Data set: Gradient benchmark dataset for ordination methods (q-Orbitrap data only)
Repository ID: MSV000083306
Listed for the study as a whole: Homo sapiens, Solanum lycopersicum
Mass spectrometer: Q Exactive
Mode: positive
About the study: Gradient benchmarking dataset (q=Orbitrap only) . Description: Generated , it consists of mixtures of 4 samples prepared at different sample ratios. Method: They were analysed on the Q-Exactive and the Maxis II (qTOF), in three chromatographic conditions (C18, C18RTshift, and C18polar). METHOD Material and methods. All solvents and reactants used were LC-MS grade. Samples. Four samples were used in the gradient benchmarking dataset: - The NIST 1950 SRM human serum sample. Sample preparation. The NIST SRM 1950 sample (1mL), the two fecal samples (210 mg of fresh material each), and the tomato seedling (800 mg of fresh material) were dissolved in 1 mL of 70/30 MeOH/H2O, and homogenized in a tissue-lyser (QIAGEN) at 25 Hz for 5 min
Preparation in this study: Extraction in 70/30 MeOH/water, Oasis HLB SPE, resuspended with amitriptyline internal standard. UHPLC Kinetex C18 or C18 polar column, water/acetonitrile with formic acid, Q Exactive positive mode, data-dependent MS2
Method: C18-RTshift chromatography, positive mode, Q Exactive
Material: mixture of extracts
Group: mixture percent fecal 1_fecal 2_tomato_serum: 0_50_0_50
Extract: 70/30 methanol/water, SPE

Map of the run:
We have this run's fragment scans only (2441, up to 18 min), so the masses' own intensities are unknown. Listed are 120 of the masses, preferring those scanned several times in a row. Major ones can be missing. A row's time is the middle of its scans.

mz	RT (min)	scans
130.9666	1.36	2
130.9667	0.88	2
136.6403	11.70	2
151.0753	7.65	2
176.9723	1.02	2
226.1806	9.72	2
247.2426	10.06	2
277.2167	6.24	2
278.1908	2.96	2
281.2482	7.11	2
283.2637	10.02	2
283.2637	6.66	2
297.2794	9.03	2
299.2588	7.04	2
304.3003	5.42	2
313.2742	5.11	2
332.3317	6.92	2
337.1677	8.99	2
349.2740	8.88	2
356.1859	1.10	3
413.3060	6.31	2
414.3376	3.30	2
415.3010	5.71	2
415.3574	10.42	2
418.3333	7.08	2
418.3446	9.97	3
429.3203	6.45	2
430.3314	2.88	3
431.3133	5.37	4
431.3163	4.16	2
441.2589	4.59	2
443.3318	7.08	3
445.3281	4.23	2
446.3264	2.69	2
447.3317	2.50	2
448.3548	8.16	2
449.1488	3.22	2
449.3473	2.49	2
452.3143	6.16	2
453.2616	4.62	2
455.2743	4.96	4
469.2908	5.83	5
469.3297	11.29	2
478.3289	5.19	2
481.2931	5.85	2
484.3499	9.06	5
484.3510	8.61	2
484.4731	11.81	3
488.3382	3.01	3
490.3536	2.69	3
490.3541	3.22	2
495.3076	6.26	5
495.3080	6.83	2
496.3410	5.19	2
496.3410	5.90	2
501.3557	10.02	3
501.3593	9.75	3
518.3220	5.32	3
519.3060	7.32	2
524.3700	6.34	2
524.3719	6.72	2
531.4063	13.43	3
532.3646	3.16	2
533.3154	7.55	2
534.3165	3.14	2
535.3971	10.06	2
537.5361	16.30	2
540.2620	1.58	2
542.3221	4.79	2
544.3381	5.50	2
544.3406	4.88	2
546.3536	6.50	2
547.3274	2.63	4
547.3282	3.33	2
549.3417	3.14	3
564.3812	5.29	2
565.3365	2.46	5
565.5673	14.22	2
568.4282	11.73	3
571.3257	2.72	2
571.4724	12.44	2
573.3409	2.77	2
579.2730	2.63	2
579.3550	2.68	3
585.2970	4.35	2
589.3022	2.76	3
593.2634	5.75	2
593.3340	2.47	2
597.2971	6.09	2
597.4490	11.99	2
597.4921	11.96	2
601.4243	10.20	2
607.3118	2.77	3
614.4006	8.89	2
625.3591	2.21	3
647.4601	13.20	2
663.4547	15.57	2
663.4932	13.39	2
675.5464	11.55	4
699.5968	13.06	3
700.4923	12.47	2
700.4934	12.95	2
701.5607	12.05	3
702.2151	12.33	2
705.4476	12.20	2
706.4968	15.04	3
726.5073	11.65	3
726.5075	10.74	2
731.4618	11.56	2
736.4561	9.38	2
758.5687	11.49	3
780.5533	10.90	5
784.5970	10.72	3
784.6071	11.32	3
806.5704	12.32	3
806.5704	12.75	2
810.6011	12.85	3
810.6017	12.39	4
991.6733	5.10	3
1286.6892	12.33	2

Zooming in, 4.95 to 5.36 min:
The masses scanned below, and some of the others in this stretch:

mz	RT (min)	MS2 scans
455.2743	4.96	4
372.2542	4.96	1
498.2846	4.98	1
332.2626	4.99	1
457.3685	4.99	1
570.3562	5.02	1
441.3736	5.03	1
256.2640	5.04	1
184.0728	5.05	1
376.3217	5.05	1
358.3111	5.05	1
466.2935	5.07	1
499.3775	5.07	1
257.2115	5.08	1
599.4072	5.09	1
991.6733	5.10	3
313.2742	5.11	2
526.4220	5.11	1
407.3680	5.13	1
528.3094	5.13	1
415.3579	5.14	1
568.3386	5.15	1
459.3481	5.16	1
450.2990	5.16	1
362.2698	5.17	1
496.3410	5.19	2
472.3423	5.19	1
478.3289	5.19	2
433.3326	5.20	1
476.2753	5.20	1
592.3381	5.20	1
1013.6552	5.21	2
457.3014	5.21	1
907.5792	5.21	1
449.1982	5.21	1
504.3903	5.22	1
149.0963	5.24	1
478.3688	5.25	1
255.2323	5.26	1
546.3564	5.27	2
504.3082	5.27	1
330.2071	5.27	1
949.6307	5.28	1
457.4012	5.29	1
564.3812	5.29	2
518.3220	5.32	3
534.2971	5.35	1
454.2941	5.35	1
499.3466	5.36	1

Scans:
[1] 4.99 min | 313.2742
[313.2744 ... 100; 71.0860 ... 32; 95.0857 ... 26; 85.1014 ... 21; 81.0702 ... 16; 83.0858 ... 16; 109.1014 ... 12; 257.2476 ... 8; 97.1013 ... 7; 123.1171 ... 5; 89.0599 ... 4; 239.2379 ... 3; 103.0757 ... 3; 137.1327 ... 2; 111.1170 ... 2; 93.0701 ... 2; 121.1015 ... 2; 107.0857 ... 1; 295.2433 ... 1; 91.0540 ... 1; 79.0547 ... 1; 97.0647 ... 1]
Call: Composition C19H37O3+; not identified further. Confidence 1.00. Class: Glycerolipids.
Assigned peaks: 71.0860 = C5H11+ | 81.0702 = C6H9+ | 83.0858 = C6H11+ | 85.1014 = C6H13+ | 93.0701 = C7H9+ | 95.0857 = C7H11+ | 97.1013 = C7H13+ | 103.0757 = C5H11O2+ | 109.1014 = C8H13+ | 111.1170 = C8H15+ | 123.1171 = C9H15+ (loss of C10H22O3) | 137.1327 = C10H17+ (loss of C9H20O3) | 239.2379 = C16H31O+ (loss of C3H6O2) | 257.2476 = C16H33O2+ (loss of C3H4O) | 313.2744 = precursor

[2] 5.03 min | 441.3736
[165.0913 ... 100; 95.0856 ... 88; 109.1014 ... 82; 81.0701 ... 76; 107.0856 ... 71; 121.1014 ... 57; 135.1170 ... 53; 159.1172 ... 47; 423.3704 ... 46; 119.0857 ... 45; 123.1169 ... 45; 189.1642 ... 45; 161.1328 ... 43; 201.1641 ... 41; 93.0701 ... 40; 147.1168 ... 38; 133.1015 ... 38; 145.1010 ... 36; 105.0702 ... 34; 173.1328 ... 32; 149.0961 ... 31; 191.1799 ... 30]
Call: C30H49O2+ fits the precursor's mass; [M+H]+ of C30H48O2. Structure not assigned.
Assigned peaks: 81.0701 = C6H9+ | 93.0701 = C7H9+ | 95.0856 = C7H11+ | 105.0702 = C8H9+ | 107.0856 = C8H11+ | 109.1014 = C8H13+ | 119.0857 = C9H11+ | 123.1169 = C9H15+ | 133.1015 = C10H13+ | 135.1170 = C10H15+ | 145.1010 = C11H13+ | 147.1168 = C11H15+ | 149.0961 = C10H13O+ | 159.1172 = C12H15+ | 161.1328 = C12H17+ | 165.0913 = C10H13O2+ | 173.1328 = C13H17+ | 189.1642 = C14H21+ | 191.1799 = C14H23+ | 201.1641 = C15H21+

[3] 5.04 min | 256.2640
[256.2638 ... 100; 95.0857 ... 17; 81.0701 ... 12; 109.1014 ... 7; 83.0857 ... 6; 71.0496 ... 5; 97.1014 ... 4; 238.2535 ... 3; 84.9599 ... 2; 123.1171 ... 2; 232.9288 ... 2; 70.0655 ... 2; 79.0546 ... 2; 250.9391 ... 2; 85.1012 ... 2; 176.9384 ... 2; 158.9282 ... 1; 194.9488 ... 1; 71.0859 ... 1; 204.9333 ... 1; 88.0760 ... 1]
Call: Ion C16H34NO+, likely [M+H]+ of C16H33NO; structure open. Confidence 0.76.
Possible structures for C16H33NO [M+H]+ (probability): CCCCCCCCCCCC=CCC(N)CO (in silico), p=9% | 16-aminohexadecan-2-one, CC(=O)CCCCCCCCCCCCCCN, p=6% | none of these, p=85%
Assigned peaks: 70.0655 = C4H8N+ (loss of C12H26O) | 71.0496 = C4H7O+ (loss of C12H27N) | 71.0859 = C5H11+ (loss of C11H23NO) | 79.0546 = C6H7+ | 81.0701 = C6H9+ | 83.0857 = C6H11+ (loss of C10H23NO) | 85.1012 = C6H13+ (loss of C10H21NO) | 88.0760 = C4H10NO+ (loss of C12H24) | 95.0857 = C7H11+ | 97.1014 = C7H13+ (loss of C9H21NO) | 109.1014 = C8H13+ | 123.1171 = C9H15+ | 238.2535 = C16H32N+ (loss of H2O) | 256.2638 = precursor

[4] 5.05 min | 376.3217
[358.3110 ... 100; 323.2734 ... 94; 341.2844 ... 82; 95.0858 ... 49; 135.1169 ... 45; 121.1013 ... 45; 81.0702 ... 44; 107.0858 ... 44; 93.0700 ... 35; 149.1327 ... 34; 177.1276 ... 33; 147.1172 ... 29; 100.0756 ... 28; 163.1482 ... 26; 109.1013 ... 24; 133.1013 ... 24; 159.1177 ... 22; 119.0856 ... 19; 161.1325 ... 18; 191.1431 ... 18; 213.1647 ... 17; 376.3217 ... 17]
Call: [M+H]+ of C24H41NO2; a weak lead is CC(CCC(N)=O)C1CCC2C3CCC4CC(O)CCC4(C)C3CCC12C or something close to it. Confidence 0.52. Class: Steroids and steroid derivatives.
Possible structures for C24H41NO2 [M+H]+ (probability): CC(CCC(N)=O)C1CCC2C3CCC4CC(O)CCC4(C)C3CCC12C, p=19% | CC(CCC(N)=O)C1CCC2C3C(O)CC4CCCCC4(C)C3CCC12C, p=13% | none of these, p=68%
Assigned peaks: 81.0702 = C6H9+ | 93.0700 = C7H9+ | 95.0858 = C7H11+ | 100.0756 = C5H10NO+ | 107.0858 = C8H11+ | 109.1013 = C8H13+ | 119.0856 = C9H11+ | 133.1013 = C10H13+ | 135.1169 = C10H15+ | 147.1172 = C11H15+ | 149.1327 = C11H17+ | 159.1177 = C12H15+ | 161.1325 = C12H17+ | 163.1482 = C12H19+ | 177.1276 = C12H17O+ (loss of C12H25NO) | 191.1431 = C13H19O+ (loss of C11H23NO) | 323.2734 = C24H35+ (loss of 2 H2O + NH3) | 341.2844 = C24H37O+ (loss of H2O + NH3) | 358.3110 = C24H40NO+ (loss of H2O) | 376.3217 = precursor

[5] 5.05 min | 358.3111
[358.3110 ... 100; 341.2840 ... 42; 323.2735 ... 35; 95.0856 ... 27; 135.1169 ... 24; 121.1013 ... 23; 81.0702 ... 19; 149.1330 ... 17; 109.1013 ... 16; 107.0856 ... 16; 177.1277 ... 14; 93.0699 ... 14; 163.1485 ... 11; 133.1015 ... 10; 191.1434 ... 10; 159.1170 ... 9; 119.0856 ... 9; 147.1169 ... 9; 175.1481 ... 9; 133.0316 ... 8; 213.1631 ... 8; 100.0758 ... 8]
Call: Elutes with scan 4, and the two masses fit one molecule, C24H41NO2, as [M+H]+ there and [M+H-H2O]+ here. That would make the ion C24H40NO+.
Assigned peaks: 81.0702 = C6H9+ | 93.0699 = C7H9+ | 95.0856 = C7H11+ | 100.0758 = C5H10NO+ | 107.0856 = C8H11+ | 109.1013 = C8H13+ | 119.0856 = C9H11+ | 133.1015 = C10H13+ | 135.1169 = C10H15+ | 147.1169 = C11H15+ | 149.1330 = C11H17+ | 159.1170 = C12H15+ (loss of C12H25NO) | 163.1485 = C12H19+ (loss of C12H21NO) | 175.1481 = C13H19+ (loss of C11H21NO) | 177.1277 = C12H17O+ (loss of C12H23N) | 191.1434 = C13H19O+ (loss of C11H21N) | 213.1631 = C16H21+ (loss of C8H19NO) | 323.2735 = C24H35+ (loss of H2O + NH3) | 341.2840 = C24H37O+ (loss of NH3) | 358.3110 = precursor

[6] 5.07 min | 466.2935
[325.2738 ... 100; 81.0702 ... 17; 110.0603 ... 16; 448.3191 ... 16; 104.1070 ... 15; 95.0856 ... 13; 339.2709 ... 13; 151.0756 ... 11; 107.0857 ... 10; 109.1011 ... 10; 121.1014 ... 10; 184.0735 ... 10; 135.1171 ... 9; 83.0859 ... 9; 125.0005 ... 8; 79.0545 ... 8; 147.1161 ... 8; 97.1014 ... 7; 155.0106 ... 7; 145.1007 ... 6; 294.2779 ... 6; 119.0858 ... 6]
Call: Composition C22H45NO7P+; not identified further. Confidence 1.00. Class: Glycerophospholipids.
Assigned peaks: 79.0545 = C6H7+ | 81.0702 = C6H9+ | 83.0859 = C6H11+ | 95.0856 = C7H11+ | 97.1014 = C7H13+ | 104.1070 = C5H14NO+ | 107.0857 = C8H11+ | 109.1011 = C8H13+ | 110.0603 = C6H8NO+ | 119.0858 = C9H11+ | 125.0005 = C2H6O4P+ | 135.1171 = C10H15+ | 145.1007 = C11H13+ | 147.1161 = C11H15+ | 151.0756 = C9H11O2+ | 155.0106 = C3H8O5P+ | 184.0735 = C5H15NO4P+ | 325.2738 = C20H37O3+ (loss of C2H8NO4P)

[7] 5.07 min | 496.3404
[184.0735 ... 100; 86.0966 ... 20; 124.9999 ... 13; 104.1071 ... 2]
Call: Fragments are those of a lysophosphatidylcholine. Mass fits LPC 16:0, C24H50NO7P, as [M+H]+.
Assigned peaks: 86.0966 = C5H12N+ | 124.9999 = C2H6O4P+ | 184.0735 = C5H15NO4P+

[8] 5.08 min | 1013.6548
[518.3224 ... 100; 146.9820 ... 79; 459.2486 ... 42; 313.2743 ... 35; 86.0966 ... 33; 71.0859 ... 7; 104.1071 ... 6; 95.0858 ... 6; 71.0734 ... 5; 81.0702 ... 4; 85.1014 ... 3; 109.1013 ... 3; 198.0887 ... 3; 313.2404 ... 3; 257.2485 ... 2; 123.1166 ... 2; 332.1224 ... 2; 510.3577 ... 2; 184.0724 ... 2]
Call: Comes out with scan 7, and the two masses fit one molecule, C24H50NO7P, as [M+H]+ there and [2M+Na]+ here. The ion is then C48H100N2NaO14P2+.
Assigned peaks: 71.0859 = C5H11+ | 86.0966 = C5H12N+ | 95.0858 = C7H11+ | 104.1071 = C5H14NO+ | 146.9820 = C2H5NaO4P+ | 518.3224 = C24H50NNaO7P+

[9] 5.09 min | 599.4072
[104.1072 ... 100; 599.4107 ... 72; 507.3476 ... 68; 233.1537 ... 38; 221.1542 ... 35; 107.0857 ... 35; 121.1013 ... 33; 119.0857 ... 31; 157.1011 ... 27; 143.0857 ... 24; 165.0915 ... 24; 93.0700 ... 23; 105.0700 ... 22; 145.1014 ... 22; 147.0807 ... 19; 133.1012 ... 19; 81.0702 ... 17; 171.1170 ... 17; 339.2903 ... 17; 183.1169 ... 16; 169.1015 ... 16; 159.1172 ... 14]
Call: By mass alone: 171.1170 C13H15+, 169.1015 C13H13+, 165.0915 C10H13O2+, 159.1172 C12H15+, 157.1011 C12H13+, 145.1014 C11H13+, 143.0857 C11H11+, 133.1012 C10H13+, 119.0857 C9H11+, 107.0857 C8H11+, 105.0700 C8H9+, 104.1072 C5H14NO+, 93.0700 C7H9+, 81.0702 C6H9+. Formula candidates: C35H55N2O6+ 0.32.

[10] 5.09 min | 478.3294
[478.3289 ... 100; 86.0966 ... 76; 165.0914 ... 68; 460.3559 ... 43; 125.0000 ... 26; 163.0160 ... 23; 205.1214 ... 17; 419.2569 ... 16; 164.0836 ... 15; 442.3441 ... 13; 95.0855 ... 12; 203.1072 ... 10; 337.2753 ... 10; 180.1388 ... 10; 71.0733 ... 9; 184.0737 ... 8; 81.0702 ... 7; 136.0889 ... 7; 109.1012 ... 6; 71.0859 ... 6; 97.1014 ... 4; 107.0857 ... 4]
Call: Tentatively the lipid LPC 16:0 (C24H50NO7P, [M+H-H2O]+). Confidence 0.55.
Assigned peaks: 71.0859 = C5H11+ | 81.0702 = C6H9+ | 86.0966 = C5H12N+ | 95.0855 = C7H11+ | 97.1014 = C7H13+ | 107.0857 = C8H11+ | 109.1012 = C8H13+ | 125.0000 = C2H6O4P+ | 163.0160 = C5H8O4P+ | 165.0914 = C10H13O2+ | 180.1388 = C11H18NO+ | 184.0737 = C5H15NO4P+ | 203.1072 = C13H15O2+ | 419.2569 = C21H40O6P+ (loss of C3H9N) | 478.3289 = precursor

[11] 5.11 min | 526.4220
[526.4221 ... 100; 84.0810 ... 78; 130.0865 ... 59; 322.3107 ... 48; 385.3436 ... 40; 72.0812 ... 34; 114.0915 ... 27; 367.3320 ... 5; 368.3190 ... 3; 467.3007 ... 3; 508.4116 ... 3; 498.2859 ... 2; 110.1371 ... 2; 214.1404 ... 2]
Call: Best ion formula, uncertain: C29H56N3O5+. Confidence 0.64.
Possible structures for C29H55N3O5 [M+H]+ (probability): CCCCCCCCCCCCCCCC(=O)NCCCCC(NC(=O)C(NC(C)=O)C(C)C)C(=O)O (in silico), p=12% | none of these, p=88%
Assigned peaks: 72.0812 = C4H10N+ | 84.0810 = C5H10N+ | 114.0915 = C6H12NO+ | 130.0865 = C6H12NO2+ | 322.3107 = C21H40NO+ | 367.3320 = C22H43N2O2+ (loss of C7H13NO3) | 385.3436 = C22H45N2O3+ (loss of C7H11NO2) | 526.4221 = precursor

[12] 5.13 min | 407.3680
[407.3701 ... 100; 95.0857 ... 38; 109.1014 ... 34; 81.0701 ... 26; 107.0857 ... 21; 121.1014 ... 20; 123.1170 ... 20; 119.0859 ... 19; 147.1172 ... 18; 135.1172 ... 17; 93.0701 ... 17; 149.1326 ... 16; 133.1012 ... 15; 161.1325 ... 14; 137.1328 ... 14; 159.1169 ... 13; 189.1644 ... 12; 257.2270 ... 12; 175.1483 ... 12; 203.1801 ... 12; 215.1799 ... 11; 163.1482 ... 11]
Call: Composition C30H47+; not identified further. Confidence 0.97.
Assigned peaks: 81.0701 = C6H9+ | 93.0701 = C7H9+ | 95.0857 = C7H11+ | 107.0857 = C8H11+ | 109.1014 = C8H13+ | 119.0859 = C9H11+ | 123.1170 = C9H15+ | 133.1012 = C10H13+ | 135.1172 = C10H15+ | 137.1328 = C10H17+ | 147.1172 = C11H15+ | 149.1326 = C11H17+ | 159.1169 = C12H15+ | 161.1325 = C12H17+ | 163.1482 = C12H19+ | 175.1483 = C13H19+ | 189.1644 = C14H21+ | 203.1801 = C15H23+ | 215.1799 = C16H23+ (loss of C14H24) | 257.2270 = C19H29+ (loss of C11H18) | 407.3701 = precursor

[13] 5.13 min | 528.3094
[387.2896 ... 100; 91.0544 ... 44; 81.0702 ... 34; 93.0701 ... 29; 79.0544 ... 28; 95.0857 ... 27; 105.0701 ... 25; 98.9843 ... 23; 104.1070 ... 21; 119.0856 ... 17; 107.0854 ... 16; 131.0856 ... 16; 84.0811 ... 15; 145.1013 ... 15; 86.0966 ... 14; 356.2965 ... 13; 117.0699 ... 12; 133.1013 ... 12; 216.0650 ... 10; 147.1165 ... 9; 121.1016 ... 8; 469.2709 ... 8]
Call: lysophosphatidylethanolamine; LPE 22:5; C27H46NO7P; [M+H]+.
Assigned peaks: 79.0544 = C6H7+ | 81.0702 = C6H9+ | 84.0811 = C5H10N+ | 91.0544 = C7H7+ | 93.0701 = C7H9+ | 95.0857 = C7H11+ | 98.9843 = H4O4P+ | 105.0701 = C8H9+ | 107.0854 = C8H11+ | 117.0699 = C9H9+ | 119.0856 = C9H11+ | 131.0856 = C10H11+ | 133.1013 = C10H13+ | 145.1013 = C11H13+ | 147.1165 = C11H15+ | 216.0650 = C12H10NO3+ | 387.2896 = C25H39O3+ (loss of C2H8NO4P) | 469.2709 = C25H42O6P+ (loss of C2H5NO)

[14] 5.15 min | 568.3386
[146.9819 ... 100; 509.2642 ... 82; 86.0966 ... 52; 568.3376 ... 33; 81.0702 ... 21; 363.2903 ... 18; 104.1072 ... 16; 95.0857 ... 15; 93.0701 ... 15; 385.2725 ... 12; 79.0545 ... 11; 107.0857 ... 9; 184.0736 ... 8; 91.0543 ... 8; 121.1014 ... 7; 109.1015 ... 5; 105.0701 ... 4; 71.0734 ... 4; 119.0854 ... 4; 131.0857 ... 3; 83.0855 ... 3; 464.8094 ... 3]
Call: [M+Na]+ of LPC 20:3, C28H52NO7P. Confidence 0.91.
Assigned peaks: 79.0545 = C6H7+ | 81.0702 = C6H9+ | 86.0966 = C5H12N+ | 91.0543 = C7H7+ | 93.0701 = C7H9+ | 95.0857 = C7H11+ | 104.1072 = C5H14NO+ | 105.0701 = C8H9+ | 107.0857 = C8H11+ | 109.1015 = C8H13+ | 146.9819 = C2H5NaO4P+ | 363.2903 = C23H39O3+ | 509.2642 = C25H43NaO7P+ (loss of C3H9N) | 568.3376 = precursor

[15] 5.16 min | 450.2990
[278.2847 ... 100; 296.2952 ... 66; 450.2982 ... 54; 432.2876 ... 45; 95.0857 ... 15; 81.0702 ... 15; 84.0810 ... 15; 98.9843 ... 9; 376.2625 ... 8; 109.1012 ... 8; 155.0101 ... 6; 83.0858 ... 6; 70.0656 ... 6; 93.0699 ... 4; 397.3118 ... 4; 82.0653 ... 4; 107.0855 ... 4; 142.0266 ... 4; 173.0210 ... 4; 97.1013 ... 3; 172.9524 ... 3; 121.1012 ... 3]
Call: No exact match. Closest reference: LPE O-18:2 ([M+H]+ 464.3136), shifted by -14.0157 (-CH2). Formula C22H44NO6P, [M+H]+. Reads as one CH2 fewer (demethylated form or lower homolog). The scaffold is a hypothesis.
Assigned peaks: 70.0656 = C4H8N+ | 81.0702 = C6H9+ | 82.0653 = C5H8N+ | 83.0858 = C6H11+ | 84.0810 = C5H10N+ | 93.0699 = C7H9+ | 95.0857 = C7H11+ | 97.1013 = C7H13+ | 98.9843 = H4O4P+ | 107.0855 = C8H11+ | 109.1012 = C8H13+ | 142.0266 = C2H9NO4P+ | 155.0101 = C3H8O5P+ | 278.2847 = C19H36N+ (loss of C3H9O6P) | 296.2952 = C19H38NO+ (loss of C3H7O5P) | 376.2625 = C19H39NO4P+ (loss of C3H6O2) | 432.2876 = C22H43NO5P+ (loss of H2O) | 450.2982 = precursor

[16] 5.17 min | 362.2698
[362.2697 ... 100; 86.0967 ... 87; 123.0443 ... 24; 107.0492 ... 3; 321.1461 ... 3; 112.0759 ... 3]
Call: Ion C22H36NO3+, likely [M+H]+ of C22H35NO3; structure open. Confidence 0.87. Class: Piperidines.
Possible structures for C22H35NO3 [M+H]+ (probability): O=C(CCCCCCCCCCc1ccc(O)c(O)c1)N1CCCCC1 (in silico), p=21% | none of these, p=79%
Assigned peaks: 86.0967 = C5H12N+ | 123.0443 = C7H7O2+ | 362.2697 = precursor

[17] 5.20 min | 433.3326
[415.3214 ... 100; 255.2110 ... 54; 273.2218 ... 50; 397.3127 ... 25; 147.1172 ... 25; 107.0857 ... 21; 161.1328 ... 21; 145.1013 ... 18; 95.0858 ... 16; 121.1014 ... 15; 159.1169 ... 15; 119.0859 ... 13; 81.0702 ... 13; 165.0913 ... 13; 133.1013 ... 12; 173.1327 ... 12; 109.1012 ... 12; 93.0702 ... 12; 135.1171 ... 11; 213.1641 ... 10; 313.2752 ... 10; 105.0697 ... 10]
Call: Composition C27H45O4+; not identified further. Confidence 1.00. Class: Steroids and steroid derivatives.
Assigned peaks: 81.0702 = C6H9+ | 93.0702 = C7H9+ | 95.0858 = C7H11+ | 105.0697 = C8H9+ | 107.0857 = C8H11+ | 109.1012 = C8H13+ | 119.0859 = C9H11+ | 133.1013 = C10H13+ | 135.1171 = C10H15+ | 145.1013 = C11H13+ | 147.1172 = C11H15+ | 159.1169 = C12H15+ | 161.1328 = C12H17+ | 165.0913 = C10H13O2+ | 173.1327 = C13H17+ | 213.1641 = C16H21+ | 255.2110 = C19H27+ (loss of C8H18O4) | 273.2218 = C19H29O+ (loss of C8H16O3) | 415.3214 = C27H43O3+ (loss of H2O)

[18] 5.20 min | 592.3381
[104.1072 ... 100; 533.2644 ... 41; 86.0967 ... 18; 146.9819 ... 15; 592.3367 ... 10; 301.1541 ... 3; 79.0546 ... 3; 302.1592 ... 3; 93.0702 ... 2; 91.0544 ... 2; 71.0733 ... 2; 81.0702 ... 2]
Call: [M+Na]+ of LPC 22:5, C30H52NO7P. Confidence 0.92.
Assigned peaks: 86.0967 = C5H12N+ | 104.1072 = C5H14NO+ | 146.9819 = C2H5NaO4P+ | 533.2644 = C27H43NaO7P+ (loss of C3H9N) | 592.3367 = precursor

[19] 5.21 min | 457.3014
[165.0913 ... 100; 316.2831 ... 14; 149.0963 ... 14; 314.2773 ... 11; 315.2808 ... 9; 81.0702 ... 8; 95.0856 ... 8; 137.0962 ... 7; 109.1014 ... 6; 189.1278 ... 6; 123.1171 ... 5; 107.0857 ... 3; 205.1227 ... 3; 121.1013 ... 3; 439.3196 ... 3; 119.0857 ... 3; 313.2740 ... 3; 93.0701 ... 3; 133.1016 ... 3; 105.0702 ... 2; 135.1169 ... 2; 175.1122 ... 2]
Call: By mass alone: 165.0913 C10H13O2+, 149.0963 C10H13O+, 137.0962 C9H13O+, 123.1171 C9H15+, 109.1014 C8H13+, 95.0856 C7H11+, 81.0702 C6H9+. Formula candidates: C21H45O10+ 0.44.

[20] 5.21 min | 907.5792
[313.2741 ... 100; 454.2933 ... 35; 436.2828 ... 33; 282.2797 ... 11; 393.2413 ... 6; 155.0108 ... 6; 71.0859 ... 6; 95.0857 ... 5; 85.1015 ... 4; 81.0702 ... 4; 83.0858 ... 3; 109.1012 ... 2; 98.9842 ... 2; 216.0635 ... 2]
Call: Composition C42H89N2O14P2+; not identified further. Confidence 0.99. Class: Glycerophospholipids.
Assigned peaks: 71.0859 = C5H11+ | 85.1015 = C6H13+ | 95.0857 = C7H11+ | 155.0108 = C3H8O5P+ | 282.2797 = C18H36NO+ | 313.2741 = C19H37O3+ | 393.2413 = C19H38O6P+ | 436.2828 = C21H43NO6P+ | 454.2933 = C21H45NO7P+

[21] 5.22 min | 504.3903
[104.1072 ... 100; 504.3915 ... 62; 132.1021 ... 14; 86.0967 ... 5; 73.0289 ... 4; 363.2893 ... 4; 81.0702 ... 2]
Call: Precursor ion composition C27H54NO7+; no structure assigned.
Assigned peaks: 73.0289 = C3H5O2+ | 504.3915 = precursor

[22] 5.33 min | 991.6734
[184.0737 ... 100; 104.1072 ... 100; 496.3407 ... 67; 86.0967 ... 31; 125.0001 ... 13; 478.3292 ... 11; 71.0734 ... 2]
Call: Composition C48H101N2O14P2+; not identified further. Confidence 0.98. Class: Glycerophospholipids.
Assigned peaks: 86.0967 = C5H12N+ | 104.1072 = C5H14NO+ | 125.0001 = C2H6O4P+ | 184.0737 = C5H15NO4P+ | 478.3292 = C24H49NO6P+ | 496.3407 = C24H51NO7P+

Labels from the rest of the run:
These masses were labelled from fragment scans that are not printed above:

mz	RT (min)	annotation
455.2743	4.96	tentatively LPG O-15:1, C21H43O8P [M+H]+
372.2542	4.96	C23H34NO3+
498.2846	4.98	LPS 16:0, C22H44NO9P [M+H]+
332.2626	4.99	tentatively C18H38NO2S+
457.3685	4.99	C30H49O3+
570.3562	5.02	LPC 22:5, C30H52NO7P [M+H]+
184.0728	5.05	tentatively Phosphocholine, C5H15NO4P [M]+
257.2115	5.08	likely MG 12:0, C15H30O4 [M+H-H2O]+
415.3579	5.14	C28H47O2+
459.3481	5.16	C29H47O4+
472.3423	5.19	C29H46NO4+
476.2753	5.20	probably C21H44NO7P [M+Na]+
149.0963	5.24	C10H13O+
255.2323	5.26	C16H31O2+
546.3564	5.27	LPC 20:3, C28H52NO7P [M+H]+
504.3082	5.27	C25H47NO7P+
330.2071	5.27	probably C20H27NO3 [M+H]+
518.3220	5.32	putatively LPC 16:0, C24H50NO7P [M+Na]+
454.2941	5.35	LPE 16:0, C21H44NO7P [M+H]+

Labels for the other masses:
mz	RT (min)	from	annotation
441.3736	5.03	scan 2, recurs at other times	probably C30H48O2 [M+H]+ (perhaps background, or a peak's tail)
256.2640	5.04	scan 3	probably C16H33NO [M+H]+
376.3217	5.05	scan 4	tentatively CC(CCC(N)=O)C1CCC2C3CCC4CC(O)CCC4(C)C3CCC12C or an isomer, C24H41NO2 [M+H]+
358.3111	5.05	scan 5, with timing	probably [M+H-H2O]+ of the molecule that gives 376.3217 (tentatively CC(CCC(N)=O)C1CCC2C3CCC4CC(O)CCC4(C)C3CCC12C or an isomer)
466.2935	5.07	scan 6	C22H45NO7P+
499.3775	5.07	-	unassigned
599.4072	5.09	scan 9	unassigned
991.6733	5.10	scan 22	C48H101N2O14P2+
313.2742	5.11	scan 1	C19H37O3+
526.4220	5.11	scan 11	tentatively C29H56N3O5+
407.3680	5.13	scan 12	C30H47+
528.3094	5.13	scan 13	LPE 22:5, C27H46NO7P [M+H]+
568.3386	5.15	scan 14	LPC 20:3, C28H52NO7P [M+Na]+
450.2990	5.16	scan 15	probably C22H44NO6P [M+H]+
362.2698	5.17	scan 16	probably C22H35NO3 [M+H]+
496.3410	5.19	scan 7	LPC 16:0, C24H50NO7P [M+H]+
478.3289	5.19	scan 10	tentatively LPC 16:0, C24H50NO7P [M+H-H2O]+
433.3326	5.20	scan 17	C27H45O4+
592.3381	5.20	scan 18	LPC 22:5, C30H52NO7P [M+Na]+
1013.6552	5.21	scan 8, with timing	probably [2M+Na]+ of the molecule that gives 496.3410 (LPC 16:0)
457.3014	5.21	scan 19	unassigned
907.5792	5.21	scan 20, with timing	probably [2M+H]+ of the molecule that gives 476.2753 (C21H44NO7P)
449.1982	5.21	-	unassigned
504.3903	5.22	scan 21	C27H54NO7+
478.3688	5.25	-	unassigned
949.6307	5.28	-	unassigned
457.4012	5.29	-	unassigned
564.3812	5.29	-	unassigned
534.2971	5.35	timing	probably [M+K]+ of the molecule that gives 518.3220 (putatively LPC 16:0)
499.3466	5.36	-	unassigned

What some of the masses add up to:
- At 5.05 min, 2 masses probably come from one molecule, tentatively CC(CCC(N)=O)C1CCC2C3CCC4CC(O)CCC4(C)C3CCC12C or an isomer (C24H41NO2): 376.3217 [M+H]+ and 358.3111 [M+H-H2O]+.
- At 5.19 min, 2 masses probably come from one molecule, LPC 16:0 (C24H50NO7P): 496.3410 [M+H]+ and 1013.6552 [2M+Na]+.
- At 5.20 min, 2 masses probably come from one molecule, C21H44NO7P: 476.2753 [M+Na]+ and 907.5792 [2M+H]+.
- At 5.32 min, 2 masses probably come from one molecule, putatively LPC 16:0 (C24H50NO7P): 518.3220 [M+Na]+ and 534.2971 [M+K]+.